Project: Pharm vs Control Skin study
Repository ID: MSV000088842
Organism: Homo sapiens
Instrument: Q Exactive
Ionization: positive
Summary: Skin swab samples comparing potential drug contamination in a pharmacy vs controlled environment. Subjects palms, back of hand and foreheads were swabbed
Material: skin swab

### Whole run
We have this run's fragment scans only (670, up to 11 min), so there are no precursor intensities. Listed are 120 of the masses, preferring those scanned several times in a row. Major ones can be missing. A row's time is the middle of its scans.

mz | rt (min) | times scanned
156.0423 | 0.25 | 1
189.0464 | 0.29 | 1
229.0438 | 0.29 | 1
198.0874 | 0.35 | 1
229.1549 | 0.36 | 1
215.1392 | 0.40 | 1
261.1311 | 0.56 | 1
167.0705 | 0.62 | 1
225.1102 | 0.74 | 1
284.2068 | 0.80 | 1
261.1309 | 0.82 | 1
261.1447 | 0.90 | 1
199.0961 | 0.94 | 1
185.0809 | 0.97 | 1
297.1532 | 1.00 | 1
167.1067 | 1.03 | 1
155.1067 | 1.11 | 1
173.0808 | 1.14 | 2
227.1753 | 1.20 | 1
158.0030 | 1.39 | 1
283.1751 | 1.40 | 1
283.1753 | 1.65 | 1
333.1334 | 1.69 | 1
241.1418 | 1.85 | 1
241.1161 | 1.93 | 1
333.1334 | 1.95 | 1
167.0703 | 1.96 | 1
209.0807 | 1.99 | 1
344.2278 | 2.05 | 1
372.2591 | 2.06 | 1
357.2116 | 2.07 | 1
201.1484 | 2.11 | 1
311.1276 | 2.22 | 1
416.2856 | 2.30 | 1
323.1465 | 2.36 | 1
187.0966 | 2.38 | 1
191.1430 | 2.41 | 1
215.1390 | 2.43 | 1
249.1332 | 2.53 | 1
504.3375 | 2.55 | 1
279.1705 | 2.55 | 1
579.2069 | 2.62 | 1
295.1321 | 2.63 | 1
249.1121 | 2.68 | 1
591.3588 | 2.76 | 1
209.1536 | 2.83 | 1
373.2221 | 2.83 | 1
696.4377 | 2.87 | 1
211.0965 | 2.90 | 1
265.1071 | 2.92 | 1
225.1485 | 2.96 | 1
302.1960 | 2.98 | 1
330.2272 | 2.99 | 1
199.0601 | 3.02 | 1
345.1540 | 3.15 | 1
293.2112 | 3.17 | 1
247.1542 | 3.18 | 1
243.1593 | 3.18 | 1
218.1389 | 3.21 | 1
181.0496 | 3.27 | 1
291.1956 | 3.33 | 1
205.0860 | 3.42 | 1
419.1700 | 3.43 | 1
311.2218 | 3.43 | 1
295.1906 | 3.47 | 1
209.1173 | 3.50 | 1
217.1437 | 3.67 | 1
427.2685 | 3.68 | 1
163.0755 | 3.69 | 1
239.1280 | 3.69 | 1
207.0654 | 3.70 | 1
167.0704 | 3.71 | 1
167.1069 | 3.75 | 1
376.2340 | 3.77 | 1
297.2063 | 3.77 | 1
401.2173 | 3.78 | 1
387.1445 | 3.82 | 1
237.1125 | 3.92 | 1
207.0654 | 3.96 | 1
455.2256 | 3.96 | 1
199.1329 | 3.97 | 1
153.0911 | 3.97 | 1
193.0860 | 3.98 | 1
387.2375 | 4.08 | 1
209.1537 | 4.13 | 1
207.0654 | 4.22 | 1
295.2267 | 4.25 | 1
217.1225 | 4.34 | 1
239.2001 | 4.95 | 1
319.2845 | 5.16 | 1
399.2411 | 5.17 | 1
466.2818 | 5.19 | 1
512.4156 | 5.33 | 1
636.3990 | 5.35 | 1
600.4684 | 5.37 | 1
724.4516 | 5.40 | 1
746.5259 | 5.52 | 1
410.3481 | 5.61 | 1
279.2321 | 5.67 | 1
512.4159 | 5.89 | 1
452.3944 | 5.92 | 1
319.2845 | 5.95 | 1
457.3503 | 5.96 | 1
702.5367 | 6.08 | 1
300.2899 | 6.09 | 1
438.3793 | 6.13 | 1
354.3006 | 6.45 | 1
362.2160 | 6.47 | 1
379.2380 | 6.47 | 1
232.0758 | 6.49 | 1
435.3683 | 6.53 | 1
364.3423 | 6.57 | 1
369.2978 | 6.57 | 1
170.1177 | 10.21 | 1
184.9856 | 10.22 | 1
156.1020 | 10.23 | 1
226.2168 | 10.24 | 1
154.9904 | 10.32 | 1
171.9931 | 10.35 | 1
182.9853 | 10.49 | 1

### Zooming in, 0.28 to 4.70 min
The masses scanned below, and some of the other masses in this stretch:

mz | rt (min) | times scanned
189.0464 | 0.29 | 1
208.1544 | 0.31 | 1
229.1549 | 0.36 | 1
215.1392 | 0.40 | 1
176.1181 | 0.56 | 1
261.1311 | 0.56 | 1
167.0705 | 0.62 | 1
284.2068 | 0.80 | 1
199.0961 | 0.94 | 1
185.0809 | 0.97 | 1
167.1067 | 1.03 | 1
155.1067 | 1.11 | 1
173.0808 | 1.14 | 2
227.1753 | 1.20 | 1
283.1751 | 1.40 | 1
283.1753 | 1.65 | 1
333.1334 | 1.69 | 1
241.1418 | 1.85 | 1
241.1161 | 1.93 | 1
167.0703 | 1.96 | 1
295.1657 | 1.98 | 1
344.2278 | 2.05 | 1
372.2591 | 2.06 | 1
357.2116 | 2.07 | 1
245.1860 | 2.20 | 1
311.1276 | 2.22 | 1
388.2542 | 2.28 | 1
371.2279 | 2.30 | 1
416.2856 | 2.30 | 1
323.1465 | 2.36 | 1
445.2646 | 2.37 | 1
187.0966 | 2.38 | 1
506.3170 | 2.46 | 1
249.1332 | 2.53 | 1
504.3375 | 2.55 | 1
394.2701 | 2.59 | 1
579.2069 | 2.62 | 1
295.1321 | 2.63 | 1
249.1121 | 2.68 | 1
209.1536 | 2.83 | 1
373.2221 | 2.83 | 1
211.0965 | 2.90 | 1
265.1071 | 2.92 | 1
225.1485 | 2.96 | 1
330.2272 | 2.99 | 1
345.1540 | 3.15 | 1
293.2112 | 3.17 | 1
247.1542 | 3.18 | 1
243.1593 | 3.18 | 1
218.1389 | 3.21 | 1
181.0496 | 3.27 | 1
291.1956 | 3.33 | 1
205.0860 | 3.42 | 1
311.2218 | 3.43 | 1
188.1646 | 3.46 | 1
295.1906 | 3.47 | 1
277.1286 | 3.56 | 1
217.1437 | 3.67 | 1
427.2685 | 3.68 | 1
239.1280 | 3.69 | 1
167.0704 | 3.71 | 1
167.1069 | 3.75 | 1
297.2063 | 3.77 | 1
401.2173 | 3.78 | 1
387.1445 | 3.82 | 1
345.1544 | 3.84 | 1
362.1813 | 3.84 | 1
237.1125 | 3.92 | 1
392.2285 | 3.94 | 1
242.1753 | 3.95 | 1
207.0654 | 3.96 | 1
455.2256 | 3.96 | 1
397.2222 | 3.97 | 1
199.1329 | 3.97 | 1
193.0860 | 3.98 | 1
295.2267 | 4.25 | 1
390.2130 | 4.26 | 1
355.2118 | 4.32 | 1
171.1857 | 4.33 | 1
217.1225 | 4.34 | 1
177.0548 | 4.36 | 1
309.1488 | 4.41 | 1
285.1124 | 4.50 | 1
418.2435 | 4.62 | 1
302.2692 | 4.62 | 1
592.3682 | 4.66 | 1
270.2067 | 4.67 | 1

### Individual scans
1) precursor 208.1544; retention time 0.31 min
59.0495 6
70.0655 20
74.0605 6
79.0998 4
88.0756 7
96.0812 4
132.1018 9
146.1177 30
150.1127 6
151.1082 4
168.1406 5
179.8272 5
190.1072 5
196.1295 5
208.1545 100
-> The ion is C9H22NO4+.
Peaks: m/z 208.1545 precursor | m/z 150.1127 C6H16NO3+ | m/z 146.1177 C7H16NO2+ | m/z 132.1018 C6H14NO2+ | m/z 96.0812 C6H10N+ | m/z 88.0756 C4H10NO+ | m/z 74.0605 C3H8NO+ | m/z 70.0655 C4H8N+ | m/z 59.0495 C3H7O+
Chance of each structure for C9H22NO4 [M]+: tris(2-hydroxyethyl)-(2-hydroxypropyl)azanium, CC(O)C[N+](CCO)(CCO)CCO (0.19) | something else (0.81)

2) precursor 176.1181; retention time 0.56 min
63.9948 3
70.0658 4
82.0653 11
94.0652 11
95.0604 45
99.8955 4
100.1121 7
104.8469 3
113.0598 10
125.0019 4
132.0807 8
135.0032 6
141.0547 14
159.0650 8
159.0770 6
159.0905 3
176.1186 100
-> C10H14N3+; most likely C10H13N3 as [M+H]+. No structure assigned.
Peaks: m/z 176.1186 precursor | m/z 132.0807 C9H10N+ | m/z 95.0604 C5H7N2+ | m/z 94.0652 C6H8N+ | m/z 82.0653 C5H8N+ | m/z 70.0658 C4H8N+
Chance of each structure for C10H13N3 [M+H]+: Cc1nccnc1N1CC=CCC1 (in silico) (0.07) | Cc1nccnc1N1C=CCCC1 (in silico) (0.03) | something else (0.90)

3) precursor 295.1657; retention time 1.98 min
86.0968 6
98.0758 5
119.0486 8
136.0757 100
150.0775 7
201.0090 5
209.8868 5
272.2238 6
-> H-Tyr-Leu-OH, CC(C)CC(NC(=O)C(N)Cc1ccc(O)cc1)C(=O)O or a close isomer (C15H22N2O4, [M+H]+). Class: Carboxylic acids and derivatives.
Peaks: m/z 136.0757 C8H10NO+ | m/z 119.0486 C8H7O+ | m/z 86.0968 C5H12N+
Chance of each structure for C15H22N2O4 [M+H]+: H-Tyr-Leu-OH, CC(C)CC(NC(=O)C(N)Cc1ccc(O)cc1)C(=O)O (0.39) | H-Tyr-Ile-OH, CCC(C)C(NC(=O)C(N)Cc1ccc(O)cc1)C(=O)O (0.09) | something else (0.52)

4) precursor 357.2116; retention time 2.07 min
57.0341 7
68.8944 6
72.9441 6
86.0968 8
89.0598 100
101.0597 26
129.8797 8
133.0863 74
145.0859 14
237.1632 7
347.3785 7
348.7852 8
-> C15H33O9+; most likely C15H32O9 as [M+H]+. No structure assigned. Class: Glycerolipids.
Peaks: m/z 145.0859 C7H13O3+ | m/z 133.0863 C6H13O3+ | m/z 101.0597 C5H9O2+ | m/z 89.0598 C4H9O2+ | m/z 57.0341 C3H5O+
Chance of each structure for C15H32O9 [M+H]+: 1,3-bis[2-[2-(2-hydroxyethoxy)ethoxy]ethoxy]propan-2-ol, OCCOCCOCCOCC(O)COCCOCCOCCO (0.15) | something else (0.85)

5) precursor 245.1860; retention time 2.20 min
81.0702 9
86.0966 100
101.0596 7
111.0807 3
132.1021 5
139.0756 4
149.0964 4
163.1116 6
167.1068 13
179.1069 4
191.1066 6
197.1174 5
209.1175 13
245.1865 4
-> C12H25N2O3+; most likely C12H24N2O3 as [M+H]+. No structure assigned. Class: Carboxylic acids and derivatives.
Peaks: m/z 245.1865 precursor | m/z 167.1068 C10H15O2+ | m/z 163.1116 C11H15O+ | m/z 132.1021 C6H14NO2+ | m/z 101.0596 C5H9O2+ | m/z 86.0966 C5H12N+ | m/z 81.0702 C6H9+
Chance of each structure for C12H24N2O3 [M+H]+: Leucylleucine, CC(C)CC(N)C(=O)NC(CC(C)C)C(=O)O (0.08) | H-Leu-Ile-OH, CCC(C)C(NC(=O)C(N)CC(C)C)C(=O)O (0.04) | Isoleucylisoleucine, CCC(C)C(N)C(=O)NC(C(=O)O)C(C)CC (0.03) | something else (0.85)

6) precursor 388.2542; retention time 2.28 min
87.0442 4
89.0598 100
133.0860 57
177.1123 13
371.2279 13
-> [M+NH4]+ of C16H34O9: Octaethylene glycol, OCCOCCOCCOCCOCCOCCOCCOCCO. Class: Organooxygen compounds.
Peaks: m/z 371.2279 C16H35O9+ | m/z 177.1123 C8H17O4+ | m/z 133.0860 C6H13O3+ | m/z 89.0598 C4H9O2+
Chance of each structure for C16H34O9 [M+NH4]+: Octaethylene glycol, OCCOCCOCCOCCOCCOCCOCCOCCO (0.90) | something else (0.10)

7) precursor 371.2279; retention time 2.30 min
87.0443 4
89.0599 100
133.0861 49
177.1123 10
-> Elutes with scan 6, and together they fit one molecule, C16H34O9, as [M+NH4]+ there and [M+H]+ here. That would make the ion C16H35O9+.
Peaks: m/z 177.1123 C8H17O4+ | m/z 133.0861 C6H13O3+ | m/z 89.0599 C4H9O2+

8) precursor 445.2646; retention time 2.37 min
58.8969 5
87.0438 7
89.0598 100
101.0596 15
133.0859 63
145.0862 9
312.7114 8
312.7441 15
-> C19H41O11+; most likely C19H40O11 as [M+H]+. No structure assigned. Class: Glycerolipids.
Peaks: m/z 145.0862 C7H13O3+ | m/z 133.0859 C6H13O3+ | m/z 101.0596 C5H9O2+ | m/z 89.0598 C4H9O2+ | m/z 87.0438 C4H7O2+

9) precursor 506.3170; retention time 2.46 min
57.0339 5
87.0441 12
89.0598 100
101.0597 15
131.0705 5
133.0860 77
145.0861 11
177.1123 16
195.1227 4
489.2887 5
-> C21H48NO12+; most likely C21H44O12 as [M+NH4]+. No structure assigned.
Peaks: m/z 195.1227 C8H19O5+ | m/z 177.1123 C8H17O4+ | m/z 145.0861 C7H13O3+ | m/z 133.0860 C6H13O3+ | m/z 131.0705 C6H11O3+ | m/z 101.0597 C5H9O2+ | m/z 89.0598 C4H9O2+ | m/z 87.0441 C4H7O2+ | m/z 57.0339 C3H5O+
Chance of each structure for C21H44O12 [M+NH4]+: OCCOCCOCCOCCOCCOCC(O)COCCOCCOCCOCCO (in silico) (0.06) | OCCOCCOCCOCCOCCOCCOCC(O)COCCOCCOCCO (in silico) (0.06) | something else (0.88)

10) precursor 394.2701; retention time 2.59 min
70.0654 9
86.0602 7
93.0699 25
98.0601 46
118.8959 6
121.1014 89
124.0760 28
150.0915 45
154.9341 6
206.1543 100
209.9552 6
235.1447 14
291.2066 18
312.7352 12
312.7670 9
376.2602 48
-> Ion formula probably C21H36N3O4+.
Peaks: m/z 376.2602 C21H34N3O3+ | m/z 291.2066 C17H27N2O2+ | m/z 235.1447 C13H19N2O2+ | m/z 206.1543 C13H20NO+ | m/z 150.0915 C9H12NO+ | m/z 124.0760 C7H10NO+ | m/z 121.1014 C9H13+ | m/z 98.0601 C5H8NO+ | m/z 93.0699 C7H9+ | m/z 86.0602 C4H8NO+ | m/z 70.0654 C4H8N+

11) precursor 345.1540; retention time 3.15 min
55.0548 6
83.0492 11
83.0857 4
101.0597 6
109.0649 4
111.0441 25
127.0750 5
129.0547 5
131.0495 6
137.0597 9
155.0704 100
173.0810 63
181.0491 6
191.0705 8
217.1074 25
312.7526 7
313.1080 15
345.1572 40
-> The ion is C16H25O8+.
Peaks: m/z 345.1572 precursor | m/z 217.1074 C10H17O5+ | m/z 181.0491 C9H9O4+ | m/z 173.0810 C8H13O4+ | m/z 155.0704 C8H11O3+ | m/z 137.0597 C8H9O2+ | m/z 131.0495 C9H7O+ | m/z 129.0547 C6H9O3+ | m/z 127.0750 C7H11O2+ | m/z 111.0441 C6H7O2+ | m/z 101.0597 C5H9O2+ | m/z 83.0857 C6H11+ | m/z 83.0492 C5H7O+ | m/z 55.0548 C4H7+

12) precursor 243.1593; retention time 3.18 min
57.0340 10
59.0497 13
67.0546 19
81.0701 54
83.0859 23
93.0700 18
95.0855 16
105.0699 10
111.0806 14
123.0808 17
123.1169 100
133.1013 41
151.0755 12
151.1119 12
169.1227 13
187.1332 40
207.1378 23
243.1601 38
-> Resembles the [M+H]+ spectrum of 2-[(2R,5S)-5-[(2S)-2-hydroxybutyl]oxolan-2-yl]propanoic acid (CCC(O)CC1CCC(C(C)C(=O)O)O1, m/z 217.1434); the precursor differs by +C2H2. That gives C13H22O4 ([M+H]+). The scaffold is a hypothesis.
Peaks: m/z 243.1601 precursor | m/z 207.1378 C13H19O2+ | m/z 169.1227 C10H17O2+ | m/z 151.1119 C10H15O+ | m/z 133.1013 C10H13+ | m/z 123.1169 C9H15+ | m/z 123.0808 C8H11O+ | m/z 111.0806 C7H11O+ | m/z 105.0699 C8H9+ | m/z 95.0855 C7H11+ | m/z 93.0700 C7H9+ | m/z 83.0859 C6H11+ | m/z 81.0701 C6H9+ | m/z 67.0546 C5H7+ | m/z 59.0497 C3H7O+ | m/z 57.0340 C3H5O+

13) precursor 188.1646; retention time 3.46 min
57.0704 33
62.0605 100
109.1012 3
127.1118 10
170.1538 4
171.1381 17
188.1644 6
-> The ion is C10H22NO2+. Class: Organonitrogen compounds.
Peaks: m/z 188.1644 precursor | m/z 171.1381 C10H19O2+ | m/z 170.1538 C10H20NO+ | m/z 127.1118 C8H15O+ | m/z 62.0605 C2H8NO+ | m/z 57.0704 C4H9+

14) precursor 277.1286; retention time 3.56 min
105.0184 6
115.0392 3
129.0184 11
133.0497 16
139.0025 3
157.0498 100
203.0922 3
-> Level 2: Triethyl citrate | C12H20O7 | [M+H]+ | CCOC(=O)CC(O)(CC(=O)OCC)C(=O)OCC. Belongs to Carboxylic acids and derivatives.
Peaks: m/z 203.0922 C9H15O5+ | m/z 157.0498 C7H9O4+ | m/z 133.0497 C5H9O4+ | m/z 129.0184 C5H5O4+ | m/z 115.0392 C5H7O3+ | m/z 105.0184 C3H5O4+

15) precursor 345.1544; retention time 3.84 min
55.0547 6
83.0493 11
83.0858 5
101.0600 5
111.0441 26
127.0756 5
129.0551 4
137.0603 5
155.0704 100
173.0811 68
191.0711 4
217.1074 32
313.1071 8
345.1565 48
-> The ion is C16H25O8+.
Peaks: m/z 345.1565 precursor | m/z 217.1074 C10H17O5+ | m/z 173.0811 C8H13O4+ | m/z 155.0704 C8H11O3+ | m/z 137.0603 C8H9O2+ | m/z 127.0756 C7H11O2+ | m/z 111.0441 C6H7O2+ | m/z 101.0600 C5H9O2+ | m/z 83.0858 C6H11+ | m/z 83.0493 C5H7O+ | m/z 55.0547 C4H7+

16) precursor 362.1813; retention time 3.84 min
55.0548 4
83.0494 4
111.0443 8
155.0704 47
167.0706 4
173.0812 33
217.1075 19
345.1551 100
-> Tentatively 1,4,11,14-tetraoxacycloicosane-5,10,15,20-tetrone, O=C1CCCCC(=O)OCCOC(=O)CCCCC(=O)OCCO1 (C16H24O8, [M+NH4]+). Class: Carboxylic acids and derivatives.
Peaks: m/z 345.1551 C16H25O8+ | m/z 217.1075 C10H17O5+ | m/z 173.0812 C8H13O4+ | m/z 155.0704 C8H11O3+ | m/z 111.0443 C6H7O2+ | m/z 55.0548 C4H7+
Chance of each structure for C16H24O8 [M+NH4]+: 1,4,11,14-tetraoxacycloicosane-5,10,15,20-tetrone, O=C1CCCCC(=O)OCCOC(=O)CCCCC(=O)OCCO1 (0.54) | 1,6,11,16-tetraoxacycloicosane-2,5,12,15-tetrone, O=C1CCC(=O)OCCCCOC(=O)CCC(=O)OCCCCO1 (0.03) | something else (0.43)

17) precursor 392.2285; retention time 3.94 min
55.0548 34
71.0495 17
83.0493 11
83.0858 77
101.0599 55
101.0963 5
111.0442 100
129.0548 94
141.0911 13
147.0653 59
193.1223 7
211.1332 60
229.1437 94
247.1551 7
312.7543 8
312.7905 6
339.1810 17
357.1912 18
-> C18H34NO8+; most likely C18H30O8 as [M+NH4]+. No structure assigned.
Peaks: m/z 357.1912 C18H29O7+ | m/z 339.1810 C18H27O6+ | m/z 247.1551 C12H23O5+ | m/z 229.1437 C12H21O4+ | m/z 211.1332 C12H19O3+ | m/z 193.1223 C12H17O2+ | m/z 147.0653 C6H11O4+ | m/z 141.0911 C8H13O2+ | m/z 129.0548 C6H9O3+ | m/z 111.0442 C6H7O2+ | m/z 101.0963 C6H13O+ | m/z 101.0599 C5H9O2+ | m/z 83.0858 C6H11+ | m/z 83.0493 C5H7O+ | m/z 71.0495 C4H7O+ | m/z 55.0548 C4H7+
Chance of each structure for C18H30O8 [M+NH4]+: 6-[6-(5-carboxypentanoyloxy)hexoxy]-6-oxohexanoic acid, O=C(O)CCCCC(=O)OCCCCCCOC(=O)CCCCC(=O)O (0.16) | 6-[4-(5-carboxypentanoyloxy)hexoxy]-6-oxohexanoic acid, CCC(CCCOC(=O)CCCCC(=O)O)OC(=O)CCCCC(=O)O (0.04) | CC(CCCOC(=O)CCCCC(=O)O)COC(=O)CCCCC(=O)O (0.04) | 6-[5-(5-carboxypentanoyloxy)hexoxy]-6-oxohexanoic acid, CC(CCCCOC(=O)CCCCC(=O)O)OC(=O)CCCCC(=O)O (0.04) | CC(CCOC(=O)CCCCC(=O)O)CCOC(=O)CCCCC(=O)O (0.03) | something else (0.69)

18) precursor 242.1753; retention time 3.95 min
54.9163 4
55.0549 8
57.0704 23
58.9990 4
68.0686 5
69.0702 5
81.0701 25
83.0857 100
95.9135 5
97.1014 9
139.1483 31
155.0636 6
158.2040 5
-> The ion is C13H24NO3+. Class: Carboxylic acids and derivatives.
Peaks: m/z 139.1483 C10H19+ | m/z 97.1014 C7H13+ | m/z 83.0857 C6H11+ | m/z 81.0701 C6H9+ | m/z 69.0702 C5H9+ | m/z 57.0704 C4H9+ | m/z 55.0549 C4H7+

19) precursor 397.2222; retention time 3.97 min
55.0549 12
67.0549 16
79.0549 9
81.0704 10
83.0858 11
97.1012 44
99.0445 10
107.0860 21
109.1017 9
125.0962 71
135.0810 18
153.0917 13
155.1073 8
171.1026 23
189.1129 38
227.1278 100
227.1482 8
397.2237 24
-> The ion is C21H33O7+. Another ion of the same compound would help confirm this.
Peaks: m/z 397.2237 precursor | m/z 227.1278 C12H19O4+ | m/z 189.1129 C9H17O4+ | m/z 171.1026 C9H15O3+ | m/z 155.1073 C9H15O2+ | m/z 153.0917 C9H13O2+ | m/z 135.0810 C9H11O+ | m/z 125.0962 C8H13O+ | m/z 109.1017 C8H13+ | m/z 107.0860 C8H11+ | m/z 99.0445 C5H7O2+ | m/z 97.1012 C7H13+ | m/z 83.0858 C6H11+ | m/z 81.0704 C6H9+ | m/z 79.0549 C6H7+ | m/z 67.0549 C5H7+ | m/z 55.0549 C4H7+

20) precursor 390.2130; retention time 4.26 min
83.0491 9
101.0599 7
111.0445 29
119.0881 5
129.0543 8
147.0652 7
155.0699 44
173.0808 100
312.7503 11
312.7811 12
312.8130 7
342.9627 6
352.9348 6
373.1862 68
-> C18H32NO8+; most likely C18H28O8 as [M+NH4]+. No structure assigned. Class: Carboxylic acids and derivatives.
Peaks: m/z 373.1862 C18H29O8+ | m/z 173.0808 C8H13O4+ | m/z 155.0699 C8H11O3+ | m/z 147.0652 C6H11O4+ | m/z 129.0543 C6H9O3+ | m/z 111.0445 C6H7O2+ | m/z 101.0599 C5H9O2+ | m/z 83.0491 C5H7O+
Chance of each structure for C18H28O8 [M+NH4]+: O=C1CCCCC(=O)OCCOC(=O)CCCCC(=O)OCCCCO1 (in silico) (0.11) | something else (0.89)

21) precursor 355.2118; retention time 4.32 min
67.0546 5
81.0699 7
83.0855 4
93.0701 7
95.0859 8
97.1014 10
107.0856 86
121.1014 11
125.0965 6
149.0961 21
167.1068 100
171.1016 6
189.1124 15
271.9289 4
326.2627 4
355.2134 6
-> The ion is C19H31O6+.
Peaks: m/z 355.2134 precursor | m/z 189.1124 C9H17O4+ | m/z 171.1016 C9H15O3+ | m/z 167.1068 C10H15O2+ | m/z 149.0961 C10H13O+ | m/z 125.0965 C8H13O+ | m/z 121.1014 C9H13+ | m/z 107.0856 C8H11+ | m/z 97.1014 C7H13+ | m/z 95.0859 C7H11+ | m/z 93.0701 C7H9+ | m/z 83.0855 C6H11+ | m/z 81.0699 C6H9+ | m/z 67.0546 C5H7+

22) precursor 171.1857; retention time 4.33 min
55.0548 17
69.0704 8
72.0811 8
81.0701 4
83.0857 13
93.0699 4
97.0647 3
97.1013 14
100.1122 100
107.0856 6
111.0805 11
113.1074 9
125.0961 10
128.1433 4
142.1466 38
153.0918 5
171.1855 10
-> The ion is C10H23N2+.
Peaks: m/z 171.1855 precursor | m/z 113.1074 C6H13N2+ | m/z 100.1122 C6H14N+ | m/z 97.1013 C7H13+ | m/z 83.0857 C6H11+ | m/z 72.0811 C4H10N+ | m/z 69.0704 C5H9+ | m/z 55.0548 C4H7+

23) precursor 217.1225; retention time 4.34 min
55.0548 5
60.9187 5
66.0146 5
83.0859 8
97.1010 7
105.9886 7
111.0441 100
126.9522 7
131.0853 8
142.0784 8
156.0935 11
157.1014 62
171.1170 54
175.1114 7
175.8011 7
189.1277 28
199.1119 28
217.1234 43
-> The ion is C14H17O2+.
Peaks: m/z 217.1234 precursor | m/z 199.1119 C14H15O+ | m/z 189.1277 C13H17O+ | m/z 175.1114 C12H15O+ | m/z 171.1170 C13H15+ | m/z 157.1014 C12H13+ | m/z 156.0935 C12H12+• | m/z 131.0853 C10H11+ | m/z 111.0441 C6H7O2+ | m/z 97.1010 C7H13+ | m/z 83.0859 C6H11+ | m/z 55.0548 C4H7+

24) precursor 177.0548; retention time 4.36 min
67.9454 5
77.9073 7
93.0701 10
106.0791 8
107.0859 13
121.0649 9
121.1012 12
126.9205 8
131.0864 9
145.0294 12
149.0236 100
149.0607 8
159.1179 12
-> The ion is C10H9O3+.
Peaks: m/z 149.0607 C9H9O2+ | m/z 149.0236 C8H5O3+ | m/z 145.0294 C9H5O2+ | m/z 121.0649 C8H9O+ | m/z 93.0701 C7H9+
Chance of each structure for C10H10O4 [M+H-H2O]+: Monoethyl phthalate, CCOC(=O)c1ccccc1C(=O)O (0.18) | something else (0.82)

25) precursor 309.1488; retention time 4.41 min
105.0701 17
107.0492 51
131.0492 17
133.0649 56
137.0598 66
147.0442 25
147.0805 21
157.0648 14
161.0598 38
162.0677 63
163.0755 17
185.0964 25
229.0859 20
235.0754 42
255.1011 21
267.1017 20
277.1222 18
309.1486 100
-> The ion is C20H21O3+.
Peaks: m/z 309.1486 precursor | m/z 277.1222 C19H17O2+ | m/z 267.1017 C17H15O3+ | m/z 255.1011 C16H15O3+ | m/z 235.0754 C16H11O2+ | m/z 229.0859 C14H13O3+ | m/z 185.0964 C13H13O+ | m/z 163.0755 C10H11O2+ | m/z 162.0677 C10H10O2+• | m/z 161.0598 C10H9O2+ | m/z 157.0648 C11H9O+ | m/z 147.0805 C10H11O+ | m/z 147.0442 C9H7O2+ | m/z 137.0598 C8H9O2+ | m/z 133.0649 C9H9O+ | m/z 131.0492 C9H7O+ | m/z 107.0492 C7H7O+ | m/z 105.0701 C8H9+

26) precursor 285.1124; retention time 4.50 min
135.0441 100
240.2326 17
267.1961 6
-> C17H17O4+; most likely C17H16O4 as [M+H]+. No structure assigned.
Peaks: m/z 135.0441 C8H7O2+

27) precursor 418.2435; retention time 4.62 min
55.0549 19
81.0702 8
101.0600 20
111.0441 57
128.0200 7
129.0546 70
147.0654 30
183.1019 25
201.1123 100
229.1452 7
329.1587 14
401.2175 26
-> Formula C20H32O8, ion [M+NH4]+. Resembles (AA-BD)2 cylic (O=C1CCCCC(=O)OCCCCOC(=O)CCCCC(=O)OCCCCO1) but not peak for peak; possibly an isomer.
Peaks: m/z 401.2175 C20H33O8+ | m/z 201.1123 C10H17O4+ | m/z 183.1019 C10H15O3+ | m/z 147.0654 C6H11O4+ | m/z 129.0546 C6H9O3+ | m/z 111.0441 C6H7O2+ | m/z 101.0600 C5H9O2+ | m/z 55.0549 C4H7+

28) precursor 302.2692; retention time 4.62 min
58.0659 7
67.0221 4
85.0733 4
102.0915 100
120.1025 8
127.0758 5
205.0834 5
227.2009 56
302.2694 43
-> The ion is C17H36NO3+. Class: Fatty Acyls.
Peaks: m/z 302.2694 precursor | m/z 227.2009 C14H27O2+ | m/z 127.0758 C7H11O2+ | m/z 120.1025 C5H14NO2+ | m/z 102.0915 C5H12NO+ | m/z 58.0659 C3H8N+
Chance of each structure for C17H35NO3 [M+H]+: 2-[2-hydroxyethyl(methyl)amino]ethyl dodecanoate, CCCCCCCCCCCC(=O)OCCN(C)CCO (0.08) | N-(2-hydroxyethyl)-N-(2-hydroxypropyl)dodecanamide, CCCCCCCCCCCC(=O)N(CCO)CC(C)O (0.03) | something else (0.89)

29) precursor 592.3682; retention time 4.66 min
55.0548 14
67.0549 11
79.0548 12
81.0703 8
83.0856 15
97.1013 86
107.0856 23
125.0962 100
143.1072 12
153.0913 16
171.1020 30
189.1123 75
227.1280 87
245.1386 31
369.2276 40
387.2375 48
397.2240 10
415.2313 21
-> C29H54NO11+; most likely C29H50O11 as [M+NH4]+. No structure assigned.
Peaks: m/z 387.2375 C20H35O7+ | m/z 369.2276 C20H33O6+ | m/z 245.1386 C12H21O5+ | m/z 227.1280 C12H19O4+ | m/z 189.1123 C9H17O4+ | m/z 171.1020 C9H15O3+ | m/z 153.0913 C9H13O2+ | m/z 143.1072 C8H15O2+ | m/z 125.0962 C8H13O+ | m/z 107.0856 C8H11+ | m/z 97.1013 C7H13+ | m/z 83.0856 C6H11+ | m/z 81.0703 C6H9+ | m/z 79.0548 C6H7+ | m/z 67.0549 C5H7+ | m/z 55.0548 C4H7+

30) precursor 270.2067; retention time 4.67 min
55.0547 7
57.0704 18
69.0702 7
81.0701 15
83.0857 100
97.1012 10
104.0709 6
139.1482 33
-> The ion is C15H28NO3+. Class: Carboxylic acids and derivatives.
Peaks: m/z 139.1482 C10H19+ | m/z 104.0709 C4H10NO2+ | m/z 97.1012 C7H13+ | m/z 83.0857 C6H11+ | m/z 81.0701 C6H9+ | m/z 69.0702 C5H9+ | m/z 57.0704 C4H9+ | m/z 55.0547 C4H7+

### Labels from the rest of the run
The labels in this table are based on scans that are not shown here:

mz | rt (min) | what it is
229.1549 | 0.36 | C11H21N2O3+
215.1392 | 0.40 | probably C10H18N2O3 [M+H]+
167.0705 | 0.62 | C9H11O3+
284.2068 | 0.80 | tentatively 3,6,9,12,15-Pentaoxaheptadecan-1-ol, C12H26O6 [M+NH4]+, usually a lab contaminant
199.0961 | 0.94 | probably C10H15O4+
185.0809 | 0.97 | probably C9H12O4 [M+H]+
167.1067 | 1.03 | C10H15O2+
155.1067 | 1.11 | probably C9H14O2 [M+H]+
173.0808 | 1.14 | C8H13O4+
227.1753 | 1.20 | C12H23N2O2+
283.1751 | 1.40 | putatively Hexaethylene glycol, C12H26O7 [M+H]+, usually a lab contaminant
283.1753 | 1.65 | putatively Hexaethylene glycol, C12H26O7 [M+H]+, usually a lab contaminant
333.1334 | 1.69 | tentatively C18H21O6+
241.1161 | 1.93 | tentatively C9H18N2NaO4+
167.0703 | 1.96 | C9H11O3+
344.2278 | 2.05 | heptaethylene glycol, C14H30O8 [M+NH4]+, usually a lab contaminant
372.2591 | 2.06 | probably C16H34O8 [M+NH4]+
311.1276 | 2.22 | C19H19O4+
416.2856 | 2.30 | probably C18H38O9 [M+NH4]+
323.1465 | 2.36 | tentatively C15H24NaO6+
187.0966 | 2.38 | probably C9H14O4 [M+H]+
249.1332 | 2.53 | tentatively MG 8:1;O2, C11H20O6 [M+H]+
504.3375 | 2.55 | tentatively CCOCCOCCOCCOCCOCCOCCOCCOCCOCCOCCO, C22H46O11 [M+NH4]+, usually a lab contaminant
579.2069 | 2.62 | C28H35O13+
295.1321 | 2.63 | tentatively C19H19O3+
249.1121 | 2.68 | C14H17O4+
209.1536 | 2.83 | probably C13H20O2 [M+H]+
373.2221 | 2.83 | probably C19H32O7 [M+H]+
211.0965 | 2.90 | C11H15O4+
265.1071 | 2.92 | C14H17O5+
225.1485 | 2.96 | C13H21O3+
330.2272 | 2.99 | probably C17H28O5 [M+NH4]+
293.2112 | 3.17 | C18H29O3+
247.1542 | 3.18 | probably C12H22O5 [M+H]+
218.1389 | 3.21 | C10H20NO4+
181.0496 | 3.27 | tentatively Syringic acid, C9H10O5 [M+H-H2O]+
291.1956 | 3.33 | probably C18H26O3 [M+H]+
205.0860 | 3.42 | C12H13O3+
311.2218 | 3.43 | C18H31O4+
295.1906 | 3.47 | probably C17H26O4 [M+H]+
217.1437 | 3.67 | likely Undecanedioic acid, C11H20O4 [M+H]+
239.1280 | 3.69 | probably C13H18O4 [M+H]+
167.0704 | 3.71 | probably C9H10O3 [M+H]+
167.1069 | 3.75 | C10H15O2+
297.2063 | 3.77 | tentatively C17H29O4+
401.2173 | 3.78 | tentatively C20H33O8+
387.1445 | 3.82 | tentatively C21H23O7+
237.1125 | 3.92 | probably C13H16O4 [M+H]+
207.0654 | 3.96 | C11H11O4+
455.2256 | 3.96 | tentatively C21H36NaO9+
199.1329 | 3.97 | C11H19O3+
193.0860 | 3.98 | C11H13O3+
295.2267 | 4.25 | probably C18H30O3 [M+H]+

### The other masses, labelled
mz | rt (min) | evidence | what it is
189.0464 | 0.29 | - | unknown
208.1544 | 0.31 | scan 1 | C9H22NO4+
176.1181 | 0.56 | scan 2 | probably C10H13N3 [M+H]+
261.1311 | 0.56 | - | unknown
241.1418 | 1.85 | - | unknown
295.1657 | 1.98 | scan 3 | H-Tyr-Leu-OH or an isomer, C15H22N2O4 [M+H]+
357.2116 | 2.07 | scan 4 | probably C15H32O9 [M+H]+
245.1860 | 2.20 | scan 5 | probably C12H24N2O3 [M+H]+
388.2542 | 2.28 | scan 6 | Octaethylene glycol, C16H34O9 [M+NH4]+, usually a lab contaminant
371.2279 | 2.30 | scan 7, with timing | probably [M+H]+ of the molecule that gives 388.2542 (Octaethylene glycol), usually a lab contaminant
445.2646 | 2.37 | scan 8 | probably C19H40O11 [M+H]+
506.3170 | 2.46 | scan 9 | probably C21H44O12 [M+NH4]+
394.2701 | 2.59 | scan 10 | tentatively C21H36N3O4+
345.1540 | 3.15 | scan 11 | C16H25O8+
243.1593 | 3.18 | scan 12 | probably C13H22O4 [M+H]+
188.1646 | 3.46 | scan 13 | C10H22NO2+
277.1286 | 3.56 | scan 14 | putatively Triethyl citrate, C12H20O7 [M+H]+, usually a lab contaminant
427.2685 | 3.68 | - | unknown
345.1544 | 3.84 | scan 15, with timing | probably [M+H]+ of the molecule that gives 362.1813 (C16H24O8), usually a lab contaminant
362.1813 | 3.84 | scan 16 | tentatively 1,4,11,14-tetraoxacycloicosane-5,10,15,20-tetrone, C16H24O8 [M+NH4]+, usually a lab contaminant
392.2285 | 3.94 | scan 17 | probably C18H30O8 [M+NH4]+
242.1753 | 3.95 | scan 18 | C13H24NO3+
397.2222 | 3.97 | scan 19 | probably C21H33O7+
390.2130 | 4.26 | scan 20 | probably C18H28O8 [M+NH4]+
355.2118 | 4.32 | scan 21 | C19H31O6+
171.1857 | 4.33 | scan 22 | C10H23N2+
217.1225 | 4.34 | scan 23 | C14H17O2+
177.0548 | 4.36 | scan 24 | C10H9O3+
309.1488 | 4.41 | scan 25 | C20H21O3+
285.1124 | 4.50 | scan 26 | probably C17H16O4 [M+H]+
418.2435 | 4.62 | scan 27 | tentatively (AA-BD)2 cylic or an isomer, C20H32O8 [M+NH4]+, usually a lab contaminant
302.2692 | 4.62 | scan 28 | C17H36NO3+
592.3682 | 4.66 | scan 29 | probably C29H50O11 [M+NH4]+
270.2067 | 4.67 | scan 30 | C15H28NO3+

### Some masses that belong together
- At 2.28 min, 2 masses probably come from one molecule, Octaethylene glycol (C16H34O9), usually a lab contaminant: 388.2542 [M+NH4]+ and 371.2279 [M+H]+.
- At 3.84 min, 2 masses probably come from one molecule, tentatively 1,4,11,14-tetraoxacycloicosane-5,10,15,20-tetrone (C16H24O8), usually a lab contaminant: 362.1813 [M+NH4]+ and 345.1544 [M+H]+.